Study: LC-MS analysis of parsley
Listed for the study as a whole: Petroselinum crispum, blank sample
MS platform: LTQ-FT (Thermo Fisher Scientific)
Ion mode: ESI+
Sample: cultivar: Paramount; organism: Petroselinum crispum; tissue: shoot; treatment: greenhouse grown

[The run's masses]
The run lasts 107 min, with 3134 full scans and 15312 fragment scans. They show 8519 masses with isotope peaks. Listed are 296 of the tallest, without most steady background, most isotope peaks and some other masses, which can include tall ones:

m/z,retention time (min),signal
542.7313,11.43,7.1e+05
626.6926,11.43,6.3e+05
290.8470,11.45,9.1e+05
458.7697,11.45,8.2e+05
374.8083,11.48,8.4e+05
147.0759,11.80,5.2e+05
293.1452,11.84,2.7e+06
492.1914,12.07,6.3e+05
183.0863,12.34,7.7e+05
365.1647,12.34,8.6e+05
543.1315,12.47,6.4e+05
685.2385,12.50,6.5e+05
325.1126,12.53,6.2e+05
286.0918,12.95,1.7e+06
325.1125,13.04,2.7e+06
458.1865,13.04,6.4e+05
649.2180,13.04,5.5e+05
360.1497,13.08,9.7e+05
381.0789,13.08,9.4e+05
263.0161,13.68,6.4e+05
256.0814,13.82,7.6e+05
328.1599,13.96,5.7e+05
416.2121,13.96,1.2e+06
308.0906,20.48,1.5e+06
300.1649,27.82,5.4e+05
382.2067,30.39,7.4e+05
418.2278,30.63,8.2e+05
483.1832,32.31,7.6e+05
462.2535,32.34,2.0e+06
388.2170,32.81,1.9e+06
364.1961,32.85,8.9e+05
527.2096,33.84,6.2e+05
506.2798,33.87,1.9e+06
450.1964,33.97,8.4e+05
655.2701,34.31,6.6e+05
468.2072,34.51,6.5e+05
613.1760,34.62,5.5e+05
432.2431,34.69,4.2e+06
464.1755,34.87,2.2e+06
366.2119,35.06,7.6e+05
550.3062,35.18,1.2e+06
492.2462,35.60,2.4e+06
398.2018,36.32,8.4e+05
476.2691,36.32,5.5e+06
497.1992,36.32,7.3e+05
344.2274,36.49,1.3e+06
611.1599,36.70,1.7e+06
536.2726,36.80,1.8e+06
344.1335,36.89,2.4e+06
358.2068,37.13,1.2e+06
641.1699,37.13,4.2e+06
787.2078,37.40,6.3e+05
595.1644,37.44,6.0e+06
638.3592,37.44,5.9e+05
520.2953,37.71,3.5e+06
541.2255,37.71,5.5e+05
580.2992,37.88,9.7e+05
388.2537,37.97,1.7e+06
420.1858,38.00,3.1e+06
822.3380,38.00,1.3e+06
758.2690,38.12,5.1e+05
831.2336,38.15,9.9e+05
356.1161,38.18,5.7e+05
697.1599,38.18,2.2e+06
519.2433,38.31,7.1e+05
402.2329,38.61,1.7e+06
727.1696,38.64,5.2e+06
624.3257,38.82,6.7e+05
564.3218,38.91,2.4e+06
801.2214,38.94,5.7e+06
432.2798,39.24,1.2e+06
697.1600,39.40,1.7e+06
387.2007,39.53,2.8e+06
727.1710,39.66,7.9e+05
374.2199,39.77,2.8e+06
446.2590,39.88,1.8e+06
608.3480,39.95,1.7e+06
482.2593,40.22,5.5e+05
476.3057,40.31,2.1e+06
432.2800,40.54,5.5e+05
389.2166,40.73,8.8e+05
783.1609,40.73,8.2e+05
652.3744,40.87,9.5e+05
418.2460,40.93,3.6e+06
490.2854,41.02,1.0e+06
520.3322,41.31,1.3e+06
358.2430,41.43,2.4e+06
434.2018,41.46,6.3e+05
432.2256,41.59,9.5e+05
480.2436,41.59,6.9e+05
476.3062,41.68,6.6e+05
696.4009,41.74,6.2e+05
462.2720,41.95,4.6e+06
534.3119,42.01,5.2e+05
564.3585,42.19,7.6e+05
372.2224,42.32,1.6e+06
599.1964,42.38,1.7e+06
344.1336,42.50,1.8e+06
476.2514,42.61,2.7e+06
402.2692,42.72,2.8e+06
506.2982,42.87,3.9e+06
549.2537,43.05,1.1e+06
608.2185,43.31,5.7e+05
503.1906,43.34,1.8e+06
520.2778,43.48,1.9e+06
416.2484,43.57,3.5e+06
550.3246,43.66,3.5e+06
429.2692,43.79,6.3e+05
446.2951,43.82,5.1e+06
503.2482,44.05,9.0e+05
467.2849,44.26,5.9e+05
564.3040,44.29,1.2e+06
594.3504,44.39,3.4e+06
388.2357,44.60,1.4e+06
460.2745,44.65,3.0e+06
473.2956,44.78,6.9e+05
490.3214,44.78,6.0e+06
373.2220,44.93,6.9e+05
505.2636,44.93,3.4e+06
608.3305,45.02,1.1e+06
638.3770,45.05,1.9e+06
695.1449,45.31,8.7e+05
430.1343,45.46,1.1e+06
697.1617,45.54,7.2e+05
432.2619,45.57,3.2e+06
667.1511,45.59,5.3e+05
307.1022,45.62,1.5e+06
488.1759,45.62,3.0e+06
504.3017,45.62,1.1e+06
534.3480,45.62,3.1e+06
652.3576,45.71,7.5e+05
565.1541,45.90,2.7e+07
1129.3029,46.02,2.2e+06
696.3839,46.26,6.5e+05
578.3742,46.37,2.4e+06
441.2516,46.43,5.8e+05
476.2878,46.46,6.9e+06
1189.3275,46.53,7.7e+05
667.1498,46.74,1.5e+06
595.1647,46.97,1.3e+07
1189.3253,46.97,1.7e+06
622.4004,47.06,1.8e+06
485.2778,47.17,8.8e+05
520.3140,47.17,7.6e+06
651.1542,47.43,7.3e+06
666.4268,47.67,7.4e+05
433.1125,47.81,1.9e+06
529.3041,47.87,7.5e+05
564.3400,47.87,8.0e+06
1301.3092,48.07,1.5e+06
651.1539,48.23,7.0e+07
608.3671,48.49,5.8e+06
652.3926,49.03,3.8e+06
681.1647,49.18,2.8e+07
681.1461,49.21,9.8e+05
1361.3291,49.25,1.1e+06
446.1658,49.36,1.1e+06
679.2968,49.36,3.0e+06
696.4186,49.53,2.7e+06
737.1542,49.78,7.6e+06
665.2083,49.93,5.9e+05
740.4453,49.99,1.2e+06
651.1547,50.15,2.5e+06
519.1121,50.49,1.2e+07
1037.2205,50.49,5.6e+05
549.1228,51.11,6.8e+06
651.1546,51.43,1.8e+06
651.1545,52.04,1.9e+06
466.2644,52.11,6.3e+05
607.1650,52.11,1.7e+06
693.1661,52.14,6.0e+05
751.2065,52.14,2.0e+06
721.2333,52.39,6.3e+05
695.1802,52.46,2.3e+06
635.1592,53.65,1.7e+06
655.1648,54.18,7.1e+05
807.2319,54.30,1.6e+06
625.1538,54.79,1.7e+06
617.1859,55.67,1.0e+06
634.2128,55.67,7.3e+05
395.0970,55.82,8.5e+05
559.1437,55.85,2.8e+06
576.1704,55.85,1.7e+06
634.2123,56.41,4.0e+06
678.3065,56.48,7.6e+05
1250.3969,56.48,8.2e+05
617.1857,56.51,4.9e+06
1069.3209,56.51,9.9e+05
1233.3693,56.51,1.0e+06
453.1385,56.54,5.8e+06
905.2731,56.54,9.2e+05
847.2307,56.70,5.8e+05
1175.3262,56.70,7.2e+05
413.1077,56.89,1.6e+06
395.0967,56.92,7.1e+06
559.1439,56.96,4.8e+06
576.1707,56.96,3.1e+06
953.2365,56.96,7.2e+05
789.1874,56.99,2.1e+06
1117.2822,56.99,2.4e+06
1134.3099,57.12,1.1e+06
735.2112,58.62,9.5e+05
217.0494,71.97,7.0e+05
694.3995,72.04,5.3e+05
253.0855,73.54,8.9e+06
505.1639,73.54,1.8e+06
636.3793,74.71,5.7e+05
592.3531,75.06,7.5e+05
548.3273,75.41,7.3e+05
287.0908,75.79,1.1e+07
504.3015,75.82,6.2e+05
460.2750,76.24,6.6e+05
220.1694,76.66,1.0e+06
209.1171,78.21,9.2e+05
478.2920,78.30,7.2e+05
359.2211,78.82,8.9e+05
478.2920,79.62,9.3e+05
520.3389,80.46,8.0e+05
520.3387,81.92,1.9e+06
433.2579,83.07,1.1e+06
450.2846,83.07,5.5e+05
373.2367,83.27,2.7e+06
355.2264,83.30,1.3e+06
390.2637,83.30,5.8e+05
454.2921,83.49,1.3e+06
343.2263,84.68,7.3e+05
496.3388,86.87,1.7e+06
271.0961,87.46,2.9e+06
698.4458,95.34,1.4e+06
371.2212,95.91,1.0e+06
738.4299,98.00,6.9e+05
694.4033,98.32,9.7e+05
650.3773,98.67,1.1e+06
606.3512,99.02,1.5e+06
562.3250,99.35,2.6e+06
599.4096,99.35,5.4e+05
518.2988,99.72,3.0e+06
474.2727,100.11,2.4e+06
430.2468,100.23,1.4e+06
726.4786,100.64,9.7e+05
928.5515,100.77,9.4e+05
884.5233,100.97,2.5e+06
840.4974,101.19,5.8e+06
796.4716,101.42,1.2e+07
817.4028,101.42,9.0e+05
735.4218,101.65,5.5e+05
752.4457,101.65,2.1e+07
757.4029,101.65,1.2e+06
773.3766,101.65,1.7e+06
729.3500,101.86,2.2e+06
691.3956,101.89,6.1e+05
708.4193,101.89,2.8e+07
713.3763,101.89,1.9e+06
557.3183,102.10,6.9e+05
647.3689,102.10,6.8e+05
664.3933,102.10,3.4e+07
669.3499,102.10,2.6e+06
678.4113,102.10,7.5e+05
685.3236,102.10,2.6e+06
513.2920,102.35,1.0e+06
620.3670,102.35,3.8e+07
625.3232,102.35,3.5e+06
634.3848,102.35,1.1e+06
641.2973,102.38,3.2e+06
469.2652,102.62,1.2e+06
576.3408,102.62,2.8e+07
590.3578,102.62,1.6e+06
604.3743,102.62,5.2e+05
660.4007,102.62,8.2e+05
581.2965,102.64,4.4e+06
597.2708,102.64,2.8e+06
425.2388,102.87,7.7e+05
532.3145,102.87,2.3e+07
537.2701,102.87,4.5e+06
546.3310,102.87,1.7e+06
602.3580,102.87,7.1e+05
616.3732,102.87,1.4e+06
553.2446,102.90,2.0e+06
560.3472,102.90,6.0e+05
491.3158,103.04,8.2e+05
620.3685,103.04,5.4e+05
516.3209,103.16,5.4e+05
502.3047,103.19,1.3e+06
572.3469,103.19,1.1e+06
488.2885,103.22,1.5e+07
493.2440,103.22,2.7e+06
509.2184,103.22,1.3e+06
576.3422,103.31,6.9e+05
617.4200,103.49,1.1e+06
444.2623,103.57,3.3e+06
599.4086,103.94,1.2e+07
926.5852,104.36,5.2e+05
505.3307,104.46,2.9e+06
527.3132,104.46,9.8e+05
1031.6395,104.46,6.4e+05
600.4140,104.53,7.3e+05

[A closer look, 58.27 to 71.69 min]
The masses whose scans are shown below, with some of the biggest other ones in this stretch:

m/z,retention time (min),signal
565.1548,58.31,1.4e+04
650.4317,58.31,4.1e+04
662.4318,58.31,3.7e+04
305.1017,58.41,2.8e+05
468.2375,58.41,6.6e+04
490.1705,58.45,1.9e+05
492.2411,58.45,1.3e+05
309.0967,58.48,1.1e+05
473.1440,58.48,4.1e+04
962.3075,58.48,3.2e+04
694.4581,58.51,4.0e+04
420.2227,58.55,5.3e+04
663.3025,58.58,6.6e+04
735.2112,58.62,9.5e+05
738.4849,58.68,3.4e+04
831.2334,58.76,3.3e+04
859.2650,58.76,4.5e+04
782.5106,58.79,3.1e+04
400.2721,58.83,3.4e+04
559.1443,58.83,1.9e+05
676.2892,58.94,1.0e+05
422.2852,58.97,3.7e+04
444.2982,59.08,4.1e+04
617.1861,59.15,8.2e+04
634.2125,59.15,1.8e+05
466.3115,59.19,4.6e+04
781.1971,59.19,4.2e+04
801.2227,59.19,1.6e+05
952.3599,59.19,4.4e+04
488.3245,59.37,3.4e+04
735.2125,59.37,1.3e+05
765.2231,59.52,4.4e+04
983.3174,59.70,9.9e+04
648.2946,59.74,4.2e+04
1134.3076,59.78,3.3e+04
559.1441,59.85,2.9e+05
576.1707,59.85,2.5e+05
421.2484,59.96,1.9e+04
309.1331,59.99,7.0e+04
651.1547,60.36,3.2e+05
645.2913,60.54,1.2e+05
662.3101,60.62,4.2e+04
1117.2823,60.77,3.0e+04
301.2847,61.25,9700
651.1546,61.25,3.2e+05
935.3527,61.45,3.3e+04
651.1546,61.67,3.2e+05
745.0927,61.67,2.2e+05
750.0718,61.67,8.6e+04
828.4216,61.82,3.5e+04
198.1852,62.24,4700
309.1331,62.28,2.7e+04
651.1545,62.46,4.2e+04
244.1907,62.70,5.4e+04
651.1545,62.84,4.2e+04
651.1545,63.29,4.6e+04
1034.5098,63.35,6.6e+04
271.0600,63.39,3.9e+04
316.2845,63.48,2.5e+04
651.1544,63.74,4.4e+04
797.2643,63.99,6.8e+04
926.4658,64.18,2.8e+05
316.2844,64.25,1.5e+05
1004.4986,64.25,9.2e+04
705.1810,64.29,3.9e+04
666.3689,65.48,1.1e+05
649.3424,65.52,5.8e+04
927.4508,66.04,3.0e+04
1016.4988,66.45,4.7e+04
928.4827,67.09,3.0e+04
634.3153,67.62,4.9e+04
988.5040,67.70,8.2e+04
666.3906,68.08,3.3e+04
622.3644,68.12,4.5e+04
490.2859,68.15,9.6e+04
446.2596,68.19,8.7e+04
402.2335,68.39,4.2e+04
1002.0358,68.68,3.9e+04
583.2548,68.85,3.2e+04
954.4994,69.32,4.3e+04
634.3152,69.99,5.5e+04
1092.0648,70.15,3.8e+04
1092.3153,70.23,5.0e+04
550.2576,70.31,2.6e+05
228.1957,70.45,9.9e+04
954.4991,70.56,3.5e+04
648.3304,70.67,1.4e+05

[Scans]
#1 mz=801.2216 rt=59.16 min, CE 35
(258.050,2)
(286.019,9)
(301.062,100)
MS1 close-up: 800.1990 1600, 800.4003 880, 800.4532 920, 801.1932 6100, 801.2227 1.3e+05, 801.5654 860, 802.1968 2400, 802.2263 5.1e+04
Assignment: Ion formula probably C38H41O19+. This scan alone may not settle the call.

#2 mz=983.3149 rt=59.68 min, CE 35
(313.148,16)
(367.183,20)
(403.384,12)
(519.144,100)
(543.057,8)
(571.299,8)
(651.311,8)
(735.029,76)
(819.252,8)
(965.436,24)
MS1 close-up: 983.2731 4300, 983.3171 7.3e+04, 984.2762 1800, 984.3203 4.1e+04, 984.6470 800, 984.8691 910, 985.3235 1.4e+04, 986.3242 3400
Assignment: Ion formula probably C46H56NaO22+. Much of the strong signal is not assigned to this ion.

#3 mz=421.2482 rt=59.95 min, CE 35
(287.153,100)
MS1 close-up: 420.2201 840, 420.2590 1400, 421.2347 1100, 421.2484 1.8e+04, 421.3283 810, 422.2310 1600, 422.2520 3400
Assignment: Ion formula probably C26H33N2O3+. (p = 0.62).
Peak assignments: 287.153 C17H21NO3+•

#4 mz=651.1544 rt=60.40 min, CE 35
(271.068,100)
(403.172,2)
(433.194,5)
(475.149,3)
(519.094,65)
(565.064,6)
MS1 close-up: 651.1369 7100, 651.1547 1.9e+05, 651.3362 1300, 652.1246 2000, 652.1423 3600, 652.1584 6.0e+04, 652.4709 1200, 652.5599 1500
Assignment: Formula candidates: C23H32N4O16P+, score 0.10.

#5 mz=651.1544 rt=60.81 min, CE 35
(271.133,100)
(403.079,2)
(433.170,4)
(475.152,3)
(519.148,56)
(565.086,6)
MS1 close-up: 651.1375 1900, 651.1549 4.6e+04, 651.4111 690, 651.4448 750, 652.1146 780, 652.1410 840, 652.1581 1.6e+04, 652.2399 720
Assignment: Formula candidates: C23H32N4O16P+, score 0.11.

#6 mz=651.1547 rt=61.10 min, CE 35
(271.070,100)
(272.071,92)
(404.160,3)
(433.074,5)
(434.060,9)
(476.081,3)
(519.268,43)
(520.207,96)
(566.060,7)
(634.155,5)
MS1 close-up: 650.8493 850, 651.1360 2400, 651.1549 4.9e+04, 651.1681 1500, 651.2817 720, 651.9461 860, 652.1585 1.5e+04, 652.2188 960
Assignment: Formula candidates: C33H32ClN2O8S+, score 0.10.

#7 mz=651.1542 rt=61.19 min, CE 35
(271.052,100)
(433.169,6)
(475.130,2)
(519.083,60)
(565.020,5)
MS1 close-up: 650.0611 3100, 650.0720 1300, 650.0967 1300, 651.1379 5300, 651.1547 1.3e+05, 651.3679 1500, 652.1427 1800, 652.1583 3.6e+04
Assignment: Formula candidates: C22H36O20P+, score 0.42.

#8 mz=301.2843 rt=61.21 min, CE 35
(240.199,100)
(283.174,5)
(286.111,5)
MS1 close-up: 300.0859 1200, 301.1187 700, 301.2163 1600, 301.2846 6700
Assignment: Ion formula probably C17H37N2O2+. This scan alone may not settle the call. Much of the strong signal is not assigned to this ion.

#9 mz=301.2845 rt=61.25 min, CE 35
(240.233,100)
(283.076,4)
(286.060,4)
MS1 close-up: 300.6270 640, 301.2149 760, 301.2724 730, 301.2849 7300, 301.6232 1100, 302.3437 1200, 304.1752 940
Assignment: Ion C17H37N2O2+, likely [M+H]+ of C17H36N2O2; structure open. (p = 0.72).
Peak assignments: 240.233 C15H30NO+ (C2H7NO lost)
Chance of each structure for C17H36N2O2 [M+H]+: 35% lauramidopropyl dimethylamine oxide, CCCCCCCCCCCC(=O)NCCC[N+](C)(C)[O-] | 65% other

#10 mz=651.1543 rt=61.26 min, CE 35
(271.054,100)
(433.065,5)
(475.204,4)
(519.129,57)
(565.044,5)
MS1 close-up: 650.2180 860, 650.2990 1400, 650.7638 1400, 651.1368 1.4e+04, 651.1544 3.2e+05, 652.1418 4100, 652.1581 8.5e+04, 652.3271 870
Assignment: Formula candidates: C23H32N4O16P+, score 0.31.

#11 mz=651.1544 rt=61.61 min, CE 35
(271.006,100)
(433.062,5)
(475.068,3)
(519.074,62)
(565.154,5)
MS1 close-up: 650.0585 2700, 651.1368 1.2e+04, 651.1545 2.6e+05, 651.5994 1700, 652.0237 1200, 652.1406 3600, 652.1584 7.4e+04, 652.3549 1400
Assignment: Formula candidates: C27H32NaO17+, score 0.19.

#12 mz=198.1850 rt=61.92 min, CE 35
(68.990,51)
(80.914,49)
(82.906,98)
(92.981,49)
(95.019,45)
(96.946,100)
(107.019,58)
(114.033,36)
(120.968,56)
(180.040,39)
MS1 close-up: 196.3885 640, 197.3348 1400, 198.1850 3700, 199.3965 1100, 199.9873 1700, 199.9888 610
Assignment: Ion formula probably C12H24NO+. Much of the strong signal is not assigned to this ion.

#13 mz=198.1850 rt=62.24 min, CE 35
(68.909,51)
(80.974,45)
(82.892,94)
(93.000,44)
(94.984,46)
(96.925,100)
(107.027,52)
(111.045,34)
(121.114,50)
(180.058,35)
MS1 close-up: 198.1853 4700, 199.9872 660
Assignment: Ion formula probably C12H24NO+. Much of the strong signal is not assigned to this ion.

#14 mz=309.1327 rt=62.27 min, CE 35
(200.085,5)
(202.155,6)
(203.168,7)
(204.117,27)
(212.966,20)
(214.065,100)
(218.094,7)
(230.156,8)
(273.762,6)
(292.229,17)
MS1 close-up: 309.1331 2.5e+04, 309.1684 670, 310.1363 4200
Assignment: Formula candidates: C15H16F3N4+, score 0.12.

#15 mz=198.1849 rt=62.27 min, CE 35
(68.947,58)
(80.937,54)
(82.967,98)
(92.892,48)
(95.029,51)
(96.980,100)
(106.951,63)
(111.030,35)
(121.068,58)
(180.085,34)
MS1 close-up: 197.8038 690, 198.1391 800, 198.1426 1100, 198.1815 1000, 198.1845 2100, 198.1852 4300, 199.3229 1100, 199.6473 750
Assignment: Ion formula probably C12H24NO+. This scan alone may not settle the call. Much of the strong signal is not assigned to this ion. The spectrum may be mixed.

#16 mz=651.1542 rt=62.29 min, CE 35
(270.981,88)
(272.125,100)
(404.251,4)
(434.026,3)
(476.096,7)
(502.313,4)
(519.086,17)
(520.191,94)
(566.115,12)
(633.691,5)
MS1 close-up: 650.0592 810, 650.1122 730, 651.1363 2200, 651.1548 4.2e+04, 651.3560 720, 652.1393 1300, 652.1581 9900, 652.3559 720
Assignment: Ion formula C29H31O17+; adduct and structure open. This scan alone may not settle the call. Much of the strong signal is not assigned to this ion.

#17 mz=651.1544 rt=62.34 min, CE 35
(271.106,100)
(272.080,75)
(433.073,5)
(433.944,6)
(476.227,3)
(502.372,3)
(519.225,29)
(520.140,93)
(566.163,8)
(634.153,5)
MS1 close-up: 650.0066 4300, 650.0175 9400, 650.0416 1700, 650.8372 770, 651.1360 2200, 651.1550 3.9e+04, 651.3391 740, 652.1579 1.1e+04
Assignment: Ion formula C29H31O17+; adduct and structure open. This scan alone may not settle the call. Much of the strong signal is not assigned to this ion.

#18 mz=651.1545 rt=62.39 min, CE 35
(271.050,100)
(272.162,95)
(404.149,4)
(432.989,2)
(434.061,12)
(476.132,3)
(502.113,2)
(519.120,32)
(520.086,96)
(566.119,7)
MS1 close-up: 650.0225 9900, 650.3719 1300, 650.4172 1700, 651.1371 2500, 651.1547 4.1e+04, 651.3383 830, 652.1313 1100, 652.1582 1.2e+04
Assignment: Ion formula C29H31O17+; adduct and structure open. This scan alone may not settle the call.

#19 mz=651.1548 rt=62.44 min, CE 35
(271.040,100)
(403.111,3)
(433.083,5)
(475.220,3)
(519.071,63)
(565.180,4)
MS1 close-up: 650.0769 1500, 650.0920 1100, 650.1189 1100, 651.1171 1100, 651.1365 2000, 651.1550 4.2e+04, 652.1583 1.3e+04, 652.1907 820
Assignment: Ion formula C29H31O17+; adduct and structure open. This scan alone may not settle the call.

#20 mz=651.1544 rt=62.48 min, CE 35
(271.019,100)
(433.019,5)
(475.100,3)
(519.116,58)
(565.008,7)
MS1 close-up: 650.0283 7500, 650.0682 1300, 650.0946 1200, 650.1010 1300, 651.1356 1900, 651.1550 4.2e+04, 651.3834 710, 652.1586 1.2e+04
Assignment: Ion formula C29H31O17+; adduct and structure open. This scan alone may not settle the call. Much of the strong signal is not assigned to this ion.

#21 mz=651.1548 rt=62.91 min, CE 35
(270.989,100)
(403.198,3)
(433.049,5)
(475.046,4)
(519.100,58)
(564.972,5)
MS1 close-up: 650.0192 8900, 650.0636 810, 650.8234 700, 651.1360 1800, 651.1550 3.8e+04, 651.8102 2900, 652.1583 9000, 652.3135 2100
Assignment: Formula candidates: C23H32N4O16P+, score 0.09.

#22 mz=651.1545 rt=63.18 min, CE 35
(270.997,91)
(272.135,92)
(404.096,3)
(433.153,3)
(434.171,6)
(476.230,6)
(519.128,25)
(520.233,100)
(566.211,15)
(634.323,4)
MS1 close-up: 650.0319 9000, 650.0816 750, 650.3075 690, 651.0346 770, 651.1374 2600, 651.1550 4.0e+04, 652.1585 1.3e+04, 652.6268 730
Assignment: Formula candidates: C35H30F2KN2O4S+, score 0.16.

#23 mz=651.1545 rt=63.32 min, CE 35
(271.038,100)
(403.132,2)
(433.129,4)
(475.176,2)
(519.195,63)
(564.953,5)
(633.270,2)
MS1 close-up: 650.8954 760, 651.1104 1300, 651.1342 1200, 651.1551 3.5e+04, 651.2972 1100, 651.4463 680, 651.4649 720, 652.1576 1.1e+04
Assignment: Formula candidates: C23H32N4O16P+, score 0.11.

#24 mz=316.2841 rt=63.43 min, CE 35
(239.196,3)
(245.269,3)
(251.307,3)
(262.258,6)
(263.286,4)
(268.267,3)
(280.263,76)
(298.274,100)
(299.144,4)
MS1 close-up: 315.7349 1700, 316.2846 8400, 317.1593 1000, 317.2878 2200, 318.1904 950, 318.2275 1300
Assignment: Ion formula C18H38NO3+; adduct and structure open. (p = 0.96).
Peak assignments: 298.274 C18H36NO2+ (H2O lost) | 280.263 C18H34NO+ (2 H2O lost)
Chance of each structure for C18H37NO3 [M+H]+: 30% Prosopine, CC(O)CCCCCCCCCCC1CCC(O)C(CO)N1 | 70% other

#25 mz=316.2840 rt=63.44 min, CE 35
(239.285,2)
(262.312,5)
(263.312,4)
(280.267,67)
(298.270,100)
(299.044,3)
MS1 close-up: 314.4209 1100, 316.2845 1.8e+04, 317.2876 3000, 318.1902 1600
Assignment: Ion formula probably C18H38NO3+. This scan alone may not settle the call.

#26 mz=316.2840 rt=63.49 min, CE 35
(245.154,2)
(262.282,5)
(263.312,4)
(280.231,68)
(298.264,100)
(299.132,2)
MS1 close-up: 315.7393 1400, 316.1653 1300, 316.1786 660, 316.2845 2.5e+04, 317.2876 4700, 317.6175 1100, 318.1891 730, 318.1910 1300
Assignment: Ion formula C18H38NO3+; adduct and structure open. This scan alone may not settle the call. Much of the strong signal is not assigned to this ion.

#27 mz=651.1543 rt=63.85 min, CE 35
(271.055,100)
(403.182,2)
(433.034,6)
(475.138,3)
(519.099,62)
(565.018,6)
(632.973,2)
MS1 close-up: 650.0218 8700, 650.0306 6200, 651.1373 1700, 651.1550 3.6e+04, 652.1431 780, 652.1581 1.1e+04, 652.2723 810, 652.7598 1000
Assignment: Formula candidates: C33H33O10P2+, score 0.39.

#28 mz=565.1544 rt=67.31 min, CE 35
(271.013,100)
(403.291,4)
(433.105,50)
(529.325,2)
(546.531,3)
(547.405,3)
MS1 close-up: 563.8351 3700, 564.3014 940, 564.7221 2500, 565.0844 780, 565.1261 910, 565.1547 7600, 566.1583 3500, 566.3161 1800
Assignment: Ion formula probably C26H29O14+. This scan alone may not settle the call.

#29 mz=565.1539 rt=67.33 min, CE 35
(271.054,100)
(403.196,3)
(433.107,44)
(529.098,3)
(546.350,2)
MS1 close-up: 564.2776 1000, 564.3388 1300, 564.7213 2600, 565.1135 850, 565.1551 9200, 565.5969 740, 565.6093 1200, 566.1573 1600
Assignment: Tentatively Apiin, O=c1cc(-c2ccc(O)cc2)oc2cc(OC3OC(CO)C(O)C(O)C3OC3OCC(O)(CO)C3O)cc(O)c12 or a related isomer (C26H28O14, [M+H]+). (p = 0.52).
Chance of each structure for C26H28O14 [M+H]+: 47% Apiin, O=c1cc(-c2ccc(O)cc2)oc2cc(OC3OC(CO)C(O)C(O)C3OC3OCC(O)(CO)C3O)cc(O)c12 | 53% other

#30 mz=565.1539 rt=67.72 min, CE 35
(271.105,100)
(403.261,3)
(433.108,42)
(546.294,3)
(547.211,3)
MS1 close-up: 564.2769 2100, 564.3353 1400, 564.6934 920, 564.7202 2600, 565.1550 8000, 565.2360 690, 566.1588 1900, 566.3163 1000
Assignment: Formula candidates: C20H30N4O13P+, score 0.09.

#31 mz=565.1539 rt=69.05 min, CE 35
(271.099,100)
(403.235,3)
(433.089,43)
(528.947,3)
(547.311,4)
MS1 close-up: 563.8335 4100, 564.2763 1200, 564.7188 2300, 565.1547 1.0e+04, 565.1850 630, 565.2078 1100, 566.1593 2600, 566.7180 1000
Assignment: Ion formula probably C26H29O14+. This scan alone may not settle the call.

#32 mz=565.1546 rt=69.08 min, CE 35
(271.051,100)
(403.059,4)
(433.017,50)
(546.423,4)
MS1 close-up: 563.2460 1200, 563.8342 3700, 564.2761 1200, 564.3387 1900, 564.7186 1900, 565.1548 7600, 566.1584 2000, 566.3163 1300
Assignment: Ion formula probably C26H29O14+. This scan alone may not settle the call. Much of the strong signal is not assigned to this ion.

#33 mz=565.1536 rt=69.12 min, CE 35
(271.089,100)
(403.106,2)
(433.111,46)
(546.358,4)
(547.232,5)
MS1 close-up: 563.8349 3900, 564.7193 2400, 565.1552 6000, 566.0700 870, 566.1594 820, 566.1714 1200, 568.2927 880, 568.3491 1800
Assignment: Ion formula probably C26H29O14+. This scan alone may not settle the call. Much of the strong signal is not assigned to this ion.

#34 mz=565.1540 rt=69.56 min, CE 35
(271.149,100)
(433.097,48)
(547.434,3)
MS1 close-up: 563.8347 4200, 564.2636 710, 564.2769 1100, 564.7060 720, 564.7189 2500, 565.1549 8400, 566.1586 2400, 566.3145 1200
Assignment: Formula candidates: C26H29O14+, score 0.80. The first would be C26H28O14 as [M+H]+. Under C26H29O14+: fragment formulas: 433.097 C17H21O13+, 271.149 C21H19+.

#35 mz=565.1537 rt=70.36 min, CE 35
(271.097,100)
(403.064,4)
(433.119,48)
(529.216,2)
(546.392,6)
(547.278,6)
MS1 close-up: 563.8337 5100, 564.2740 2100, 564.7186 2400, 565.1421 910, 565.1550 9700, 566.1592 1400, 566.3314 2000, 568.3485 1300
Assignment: Formula candidates: C19H34O17P+, score 0.21.

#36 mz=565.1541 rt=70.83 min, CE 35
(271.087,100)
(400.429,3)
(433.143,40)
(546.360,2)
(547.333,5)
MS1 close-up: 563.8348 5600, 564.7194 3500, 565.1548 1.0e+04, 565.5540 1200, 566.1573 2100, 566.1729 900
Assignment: Formula candidates: C20H30N4O13P+, score 0.11.

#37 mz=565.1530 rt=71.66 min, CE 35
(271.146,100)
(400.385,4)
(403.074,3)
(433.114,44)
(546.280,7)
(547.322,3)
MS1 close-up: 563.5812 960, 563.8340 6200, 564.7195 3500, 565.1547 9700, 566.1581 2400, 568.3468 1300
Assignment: Formula candidates: C24H30NaO14+, score 0.49.

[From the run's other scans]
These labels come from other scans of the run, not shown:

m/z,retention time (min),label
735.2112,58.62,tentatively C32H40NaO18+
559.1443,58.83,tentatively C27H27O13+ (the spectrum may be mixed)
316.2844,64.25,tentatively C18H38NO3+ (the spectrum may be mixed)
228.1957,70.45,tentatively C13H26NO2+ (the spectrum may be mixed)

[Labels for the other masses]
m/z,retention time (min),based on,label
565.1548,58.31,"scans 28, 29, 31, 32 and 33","tentatively Apiin or an isomer, C26H28O14 [M+H]+"
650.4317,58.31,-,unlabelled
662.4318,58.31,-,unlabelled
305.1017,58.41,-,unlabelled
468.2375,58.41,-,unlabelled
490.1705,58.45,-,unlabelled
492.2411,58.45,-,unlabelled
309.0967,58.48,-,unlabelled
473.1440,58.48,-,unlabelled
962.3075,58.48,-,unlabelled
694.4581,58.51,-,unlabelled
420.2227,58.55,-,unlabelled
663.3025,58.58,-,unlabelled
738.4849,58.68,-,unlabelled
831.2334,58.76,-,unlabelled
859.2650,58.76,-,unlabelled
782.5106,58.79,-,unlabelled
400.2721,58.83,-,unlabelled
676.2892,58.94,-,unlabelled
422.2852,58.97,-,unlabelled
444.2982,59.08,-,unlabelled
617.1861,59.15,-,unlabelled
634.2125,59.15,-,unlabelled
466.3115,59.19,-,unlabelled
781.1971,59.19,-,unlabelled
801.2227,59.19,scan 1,tentatively C38H41O19+
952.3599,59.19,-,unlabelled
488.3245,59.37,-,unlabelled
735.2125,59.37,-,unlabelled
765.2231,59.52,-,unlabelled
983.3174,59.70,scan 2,tentatively C46H56NaO22+ (the spectrum may be mixed)
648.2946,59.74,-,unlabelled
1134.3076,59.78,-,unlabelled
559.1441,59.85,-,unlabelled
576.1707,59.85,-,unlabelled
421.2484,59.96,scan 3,tentatively C26H33N2O3+
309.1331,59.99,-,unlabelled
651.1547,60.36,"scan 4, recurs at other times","unlabelled (perhaps background, or a peak's tail)"
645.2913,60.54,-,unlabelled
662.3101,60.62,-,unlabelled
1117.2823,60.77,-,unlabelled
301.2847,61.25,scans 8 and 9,probably C17H36N2O2 [M+H]+
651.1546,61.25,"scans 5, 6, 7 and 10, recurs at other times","unlabelled (perhaps background, or a peak's tail)"
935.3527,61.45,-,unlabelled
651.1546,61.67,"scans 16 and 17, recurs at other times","probably C29H31O17+ (the spectrum may be mixed) (perhaps background, or a peak's tail)"
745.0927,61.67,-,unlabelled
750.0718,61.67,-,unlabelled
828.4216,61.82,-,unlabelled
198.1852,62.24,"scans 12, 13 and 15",tentatively C12H24NO+ (the spectrum may be mixed)
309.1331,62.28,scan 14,unlabelled
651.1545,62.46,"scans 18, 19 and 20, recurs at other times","probably C29H31O17+ (perhaps background, or a peak's tail)"
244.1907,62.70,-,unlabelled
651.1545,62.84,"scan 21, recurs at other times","unlabelled (perhaps background, or a peak's tail)"
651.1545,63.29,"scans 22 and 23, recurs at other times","unlabelled (perhaps background, or a peak's tail)"
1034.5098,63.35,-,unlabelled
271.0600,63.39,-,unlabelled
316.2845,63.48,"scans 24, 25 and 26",C18H38NO3+
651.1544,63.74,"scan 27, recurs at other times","unlabelled (perhaps background, or a peak's tail)"
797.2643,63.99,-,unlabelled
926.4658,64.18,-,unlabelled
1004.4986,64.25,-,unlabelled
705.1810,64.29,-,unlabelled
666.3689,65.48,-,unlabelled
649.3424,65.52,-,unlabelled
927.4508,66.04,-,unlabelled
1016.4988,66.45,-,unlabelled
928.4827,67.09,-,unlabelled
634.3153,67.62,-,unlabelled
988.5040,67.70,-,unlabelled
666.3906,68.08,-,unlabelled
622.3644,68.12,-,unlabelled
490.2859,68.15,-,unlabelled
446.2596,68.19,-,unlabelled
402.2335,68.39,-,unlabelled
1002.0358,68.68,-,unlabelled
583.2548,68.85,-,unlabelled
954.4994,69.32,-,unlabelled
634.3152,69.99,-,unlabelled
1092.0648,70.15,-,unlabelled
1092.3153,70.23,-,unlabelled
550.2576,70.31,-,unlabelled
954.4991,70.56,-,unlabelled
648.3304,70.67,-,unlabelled